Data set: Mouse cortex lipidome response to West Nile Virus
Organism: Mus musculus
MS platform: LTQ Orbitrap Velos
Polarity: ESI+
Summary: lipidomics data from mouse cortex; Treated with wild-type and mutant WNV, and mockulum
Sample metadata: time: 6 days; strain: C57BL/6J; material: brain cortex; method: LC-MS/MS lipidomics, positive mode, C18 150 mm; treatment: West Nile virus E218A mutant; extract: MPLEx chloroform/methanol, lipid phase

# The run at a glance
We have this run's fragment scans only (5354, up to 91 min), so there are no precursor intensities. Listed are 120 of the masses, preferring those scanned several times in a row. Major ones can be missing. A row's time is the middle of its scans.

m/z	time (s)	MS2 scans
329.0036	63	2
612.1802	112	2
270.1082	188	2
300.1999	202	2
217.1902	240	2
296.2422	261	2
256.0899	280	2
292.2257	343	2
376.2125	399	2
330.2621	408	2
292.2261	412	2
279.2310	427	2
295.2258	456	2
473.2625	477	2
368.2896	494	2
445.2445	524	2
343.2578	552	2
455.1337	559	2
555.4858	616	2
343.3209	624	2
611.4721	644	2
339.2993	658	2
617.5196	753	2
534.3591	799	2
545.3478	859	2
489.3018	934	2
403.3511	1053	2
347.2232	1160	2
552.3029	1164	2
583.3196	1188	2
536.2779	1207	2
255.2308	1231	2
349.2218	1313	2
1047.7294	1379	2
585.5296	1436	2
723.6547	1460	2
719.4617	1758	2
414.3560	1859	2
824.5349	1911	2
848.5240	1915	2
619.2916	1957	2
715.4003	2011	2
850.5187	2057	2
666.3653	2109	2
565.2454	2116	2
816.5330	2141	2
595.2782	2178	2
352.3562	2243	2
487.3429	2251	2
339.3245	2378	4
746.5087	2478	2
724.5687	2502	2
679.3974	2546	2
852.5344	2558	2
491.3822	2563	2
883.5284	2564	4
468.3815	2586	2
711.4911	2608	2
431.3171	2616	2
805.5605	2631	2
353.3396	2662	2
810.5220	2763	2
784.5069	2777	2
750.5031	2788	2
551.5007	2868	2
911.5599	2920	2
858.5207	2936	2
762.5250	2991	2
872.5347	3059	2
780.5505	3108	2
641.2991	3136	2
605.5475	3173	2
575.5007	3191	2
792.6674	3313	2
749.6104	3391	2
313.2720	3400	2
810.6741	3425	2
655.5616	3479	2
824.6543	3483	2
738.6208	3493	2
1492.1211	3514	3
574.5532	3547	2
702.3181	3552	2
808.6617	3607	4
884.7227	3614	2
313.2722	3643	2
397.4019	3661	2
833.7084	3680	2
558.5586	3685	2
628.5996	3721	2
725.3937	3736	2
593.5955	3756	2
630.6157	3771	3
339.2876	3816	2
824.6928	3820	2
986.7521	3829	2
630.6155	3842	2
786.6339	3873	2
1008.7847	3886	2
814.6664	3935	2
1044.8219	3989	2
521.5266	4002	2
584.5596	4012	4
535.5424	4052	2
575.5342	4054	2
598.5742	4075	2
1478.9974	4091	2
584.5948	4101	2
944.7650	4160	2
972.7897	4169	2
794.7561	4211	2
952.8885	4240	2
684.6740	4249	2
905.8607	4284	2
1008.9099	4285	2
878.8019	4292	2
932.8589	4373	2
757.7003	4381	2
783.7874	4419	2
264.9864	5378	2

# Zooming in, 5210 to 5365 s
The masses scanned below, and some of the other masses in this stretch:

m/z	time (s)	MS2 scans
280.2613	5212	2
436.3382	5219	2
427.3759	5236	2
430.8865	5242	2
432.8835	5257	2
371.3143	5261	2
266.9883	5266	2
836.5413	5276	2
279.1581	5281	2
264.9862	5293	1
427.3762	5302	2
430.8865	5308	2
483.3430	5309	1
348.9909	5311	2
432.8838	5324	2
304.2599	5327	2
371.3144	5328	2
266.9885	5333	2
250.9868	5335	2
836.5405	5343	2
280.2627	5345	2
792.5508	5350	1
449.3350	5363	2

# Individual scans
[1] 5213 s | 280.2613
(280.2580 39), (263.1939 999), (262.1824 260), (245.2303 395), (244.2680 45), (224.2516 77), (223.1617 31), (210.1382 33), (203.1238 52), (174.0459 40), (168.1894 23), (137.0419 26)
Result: The ion is C18H34NO+. A better scan would help confirm this. Some main peaks are unassigned, so the spectrum may be mixed.

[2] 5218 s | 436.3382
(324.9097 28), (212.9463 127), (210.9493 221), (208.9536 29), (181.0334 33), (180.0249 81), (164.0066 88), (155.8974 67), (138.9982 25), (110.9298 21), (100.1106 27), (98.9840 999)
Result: Ion formula probably C26H46NO4+. A better scan would help confirm this. Some main peaks are unassigned, so the spectrum may be mixed.

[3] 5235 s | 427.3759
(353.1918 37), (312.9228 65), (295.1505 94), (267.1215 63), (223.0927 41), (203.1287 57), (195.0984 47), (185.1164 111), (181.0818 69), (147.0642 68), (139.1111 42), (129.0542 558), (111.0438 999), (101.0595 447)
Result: Likely formula C26H50O4 ([M+H]+, ion C26H51O4+). Likely class: Fatty Acyls.
Peak assignments:
  m/z 101.0595 C5H9O2+
  m/z 111.0438 C6H7O2+
  m/z 129.0542 C6H9O3+
  m/z 139.1111 C9H15O+
  m/z 147.0642 C6H11O4+
  m/z 185.1164 C10H17O3+
Candidates for C26H50O4 [M+H]+, with the chance of each:
  bis(8-methylnonyl) hexanedioate, CC(C)CCCCCCCOC(=O)CCCCC(=O)OCCCCCCCC(C)C 0.09
  didecyl hexanedioate, CCCCCCCCCCOC(=O)CCCCC(=O)OCCCCCCCCCC 0.06
  something else 0.85

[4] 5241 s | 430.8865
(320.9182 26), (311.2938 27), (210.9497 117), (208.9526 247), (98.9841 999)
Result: Likely inorganic or metal-containing ion.

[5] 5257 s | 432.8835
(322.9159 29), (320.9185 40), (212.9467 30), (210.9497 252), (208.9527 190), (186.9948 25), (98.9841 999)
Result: Likely inorganic or metal-containing ion.

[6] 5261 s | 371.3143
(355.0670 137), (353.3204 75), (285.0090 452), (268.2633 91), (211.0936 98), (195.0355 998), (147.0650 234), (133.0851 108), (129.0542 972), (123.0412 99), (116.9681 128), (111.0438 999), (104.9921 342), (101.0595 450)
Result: Tentatively Di(2-ethylhexyl) adipate, CCCCC(CC)COC(=O)CCCCC(=O)OCC(CC)CCCC or a related isomer (C22H42O4, [M+H]+). Likely class: Fatty Acyls.
Peak assignments:
  m/z 101.0595 C5H9O2+
  m/z 111.0438 C6H7O2+
  m/z 129.0542 C6H9O3+
  m/z 147.0650 C6H11O4+
Candidates for C22H42O4 [M+H]+, with the chance of each:
  Di(2-ethylhexyl) adipate, CCCCC(CC)COC(=O)CCCCC(=O)OCC(CC)CCCC 0.38
  Dioctyl adipate, CCCCCCCCOC(=O)CCCCC(=O)OCCCCCCCC 0.05
  something else 0.57

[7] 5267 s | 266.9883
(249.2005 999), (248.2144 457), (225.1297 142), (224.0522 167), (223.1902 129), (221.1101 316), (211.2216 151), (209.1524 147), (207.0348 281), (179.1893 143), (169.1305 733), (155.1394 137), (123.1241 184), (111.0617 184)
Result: Likely inorganic or metal-containing ion. A better scan would help confirm this.

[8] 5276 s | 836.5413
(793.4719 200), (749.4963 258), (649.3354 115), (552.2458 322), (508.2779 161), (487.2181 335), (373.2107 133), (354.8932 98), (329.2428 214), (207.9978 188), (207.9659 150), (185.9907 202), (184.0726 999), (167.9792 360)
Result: Ion formula probably C46H79NO10P+.

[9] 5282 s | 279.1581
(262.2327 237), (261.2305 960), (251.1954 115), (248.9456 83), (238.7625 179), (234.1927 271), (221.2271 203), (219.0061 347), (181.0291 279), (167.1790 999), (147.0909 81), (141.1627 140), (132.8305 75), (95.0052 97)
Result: The ion is C16H23O4+. A better scan would help confirm this. Some main peaks are unassigned, so the spectrum may be mixed.

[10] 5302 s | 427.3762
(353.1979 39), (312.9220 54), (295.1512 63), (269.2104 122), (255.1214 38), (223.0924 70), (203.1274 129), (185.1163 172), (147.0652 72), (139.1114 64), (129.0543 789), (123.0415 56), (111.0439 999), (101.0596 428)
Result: Likely formula C26H50O4 ([M+H]+, ion C26H51O4+). Likely class: Fatty Acyls.
Peak assignments:
  m/z 101.0596 C5H9O2+
  m/z 111.0439 C6H7O2+
  m/z 129.0543 C6H9O3+
  m/z 139.1114 C9H15O+
  m/z 147.0652 C6H11O4+
  m/z 185.1163 C10H17O3+
  m/z 203.1274 C10H19O4+
  m/z 269.2104 C16H29O3+
Candidates for C26H50O4 [M+H]+, with the chance of each:
  bis(8-methylnonyl) hexanedioate, CC(C)CCCCCCCOC(=O)CCCCC(=O)OCCCCCCCC(C)C 0.09
  didecyl hexanedioate, CCCCCCCCCCOC(=O)CCCCC(=O)OCCCCCCCCCC 0.06
  something else 0.85

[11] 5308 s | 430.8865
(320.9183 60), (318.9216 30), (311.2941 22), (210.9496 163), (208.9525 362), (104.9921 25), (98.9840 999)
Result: Likely inorganic or metal-containing ion.

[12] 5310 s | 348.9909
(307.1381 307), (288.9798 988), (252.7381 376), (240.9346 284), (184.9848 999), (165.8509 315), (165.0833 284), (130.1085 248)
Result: Likely inorganic or metal-containing ion.

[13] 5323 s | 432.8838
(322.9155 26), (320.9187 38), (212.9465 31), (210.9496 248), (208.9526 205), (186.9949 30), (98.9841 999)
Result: Likely inorganic or metal-containing ion.

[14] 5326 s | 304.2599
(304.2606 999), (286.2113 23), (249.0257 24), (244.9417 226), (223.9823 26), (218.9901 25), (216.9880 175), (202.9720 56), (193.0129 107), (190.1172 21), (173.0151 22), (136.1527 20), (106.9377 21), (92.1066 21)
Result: The ion is C18H35NNaO+. Another ion of the same compound would help confirm this.

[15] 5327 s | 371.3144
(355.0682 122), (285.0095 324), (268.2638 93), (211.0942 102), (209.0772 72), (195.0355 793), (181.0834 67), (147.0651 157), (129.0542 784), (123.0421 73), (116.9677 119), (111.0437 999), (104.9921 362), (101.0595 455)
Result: Tentatively Di(2-ethylhexyl) adipate, CCCCC(CC)COC(=O)CCCCC(=O)OCC(CC)CCCC or a related isomer (C22H42O4, [M+H]+). Likely class: Fatty Acyls.
Peak assignments:
  m/z 101.0595 C5H9O2+
  m/z 111.0437 C6H7O2+
  m/z 129.0542 C6H9O3+
  m/z 147.0651 C6H11O4+
Candidates for C22H42O4 [M+H]+, with the chance of each:
  Di(2-ethylhexyl) adipate, CCCCC(CC)COC(=O)CCCCC(=O)OCC(CC)CCCC 0.38
  Dioctyl adipate, CCCCCCCCOC(=O)CCCCC(=O)OCCCCCCCC 0.05
  something else 0.57

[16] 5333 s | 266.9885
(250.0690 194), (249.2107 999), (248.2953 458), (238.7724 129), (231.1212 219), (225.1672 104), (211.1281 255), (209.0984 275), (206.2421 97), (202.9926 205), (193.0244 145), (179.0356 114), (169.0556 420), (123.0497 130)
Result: Likely inorganic or metal-containing ion. A better scan would help confirm this.

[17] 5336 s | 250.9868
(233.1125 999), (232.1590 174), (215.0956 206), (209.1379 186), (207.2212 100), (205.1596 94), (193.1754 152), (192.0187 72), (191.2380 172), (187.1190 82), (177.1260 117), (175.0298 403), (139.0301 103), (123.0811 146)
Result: Likely inorganic or metal-containing ion. A better scan would help confirm this.

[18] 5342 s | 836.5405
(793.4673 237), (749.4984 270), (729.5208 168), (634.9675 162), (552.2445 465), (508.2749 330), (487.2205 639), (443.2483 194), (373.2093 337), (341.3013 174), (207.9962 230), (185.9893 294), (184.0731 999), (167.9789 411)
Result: Ion formula probably C46H79NO10P+.

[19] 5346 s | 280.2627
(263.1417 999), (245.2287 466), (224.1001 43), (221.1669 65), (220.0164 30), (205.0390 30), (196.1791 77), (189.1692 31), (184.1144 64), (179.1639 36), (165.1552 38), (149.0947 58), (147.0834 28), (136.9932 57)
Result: The ion is C18H34NO+. A better scan would help confirm this. Some main peaks are unassigned, so the spectrum may be mixed.

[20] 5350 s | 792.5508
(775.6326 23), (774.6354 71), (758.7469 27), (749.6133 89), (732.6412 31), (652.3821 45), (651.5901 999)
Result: Ion formula probably C45H79NO8P+. A better scan would help confirm this.

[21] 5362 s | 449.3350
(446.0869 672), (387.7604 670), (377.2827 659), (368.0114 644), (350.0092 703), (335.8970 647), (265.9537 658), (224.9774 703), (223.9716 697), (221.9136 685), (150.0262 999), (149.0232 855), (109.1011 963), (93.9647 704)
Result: The ion is C26H45N2O4+. A better scan would help confirm this.

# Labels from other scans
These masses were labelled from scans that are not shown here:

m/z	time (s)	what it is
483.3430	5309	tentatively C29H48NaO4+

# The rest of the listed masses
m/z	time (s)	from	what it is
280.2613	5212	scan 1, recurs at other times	probably C18H34NO+ (the spectrum may be mixed) (perhaps background, or a peak's tail)
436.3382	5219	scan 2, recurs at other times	tentatively C26H46NO4+ (the spectrum may be mixed) (perhaps background, or a peak's tail)
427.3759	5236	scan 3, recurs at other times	probably C26H50O4 [M+H]+ (perhaps background, or a peak's tail)
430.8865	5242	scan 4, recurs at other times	probably an inorganic or metal-containing ion (perhaps background, or a peak's tail)
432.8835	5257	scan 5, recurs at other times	probably an inorganic or metal-containing ion (perhaps background, or a peak's tail)
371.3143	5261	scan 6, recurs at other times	tentatively Di(2-ethylhexyl) adipate or an isomer, C22H42O4 [M+H]+, usually a lab contaminant (perhaps background, or a peak's tail)
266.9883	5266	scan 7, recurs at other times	probably an inorganic or metal-containing ion (perhaps background, or a peak's tail)
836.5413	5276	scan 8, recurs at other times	tentatively C46H79NO10P+ (perhaps background, or a peak's tail)
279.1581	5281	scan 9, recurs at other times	probably C16H23O4+ (the spectrum may be mixed) (perhaps background, or a peak's tail)
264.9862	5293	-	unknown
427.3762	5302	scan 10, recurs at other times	probably C26H50O4 [M+H]+ (perhaps background, or a peak's tail)
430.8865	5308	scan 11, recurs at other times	probably an inorganic or metal-containing ion (perhaps background, or a peak's tail)
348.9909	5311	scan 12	probably an inorganic or metal-containing ion
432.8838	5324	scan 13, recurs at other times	probably an inorganic or metal-containing ion (perhaps background, or a peak's tail)
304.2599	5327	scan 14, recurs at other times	probably C18H35NNaO+ (perhaps background, or a peak's tail)
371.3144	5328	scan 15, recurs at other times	tentatively Di(2-ethylhexyl) adipate or an isomer, C22H42O4 [M+H]+, usually a lab contaminant (perhaps background, or a peak's tail)
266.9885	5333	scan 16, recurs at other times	probably an inorganic or metal-containing ion (perhaps background, or a peak's tail)
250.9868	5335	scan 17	probably an inorganic or metal-containing ion
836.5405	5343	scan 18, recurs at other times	tentatively C46H79NO10P+ (perhaps background, or a peak's tail)
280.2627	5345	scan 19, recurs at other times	probably C18H34NO+ (the spectrum may be mixed) (perhaps background, or a peak's tail)
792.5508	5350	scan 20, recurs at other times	tentatively C45H79NO8P+ (perhaps background, or a peak's tail)
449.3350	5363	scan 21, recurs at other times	probably C26H45N2O4+ (perhaps background, or a peak's tail)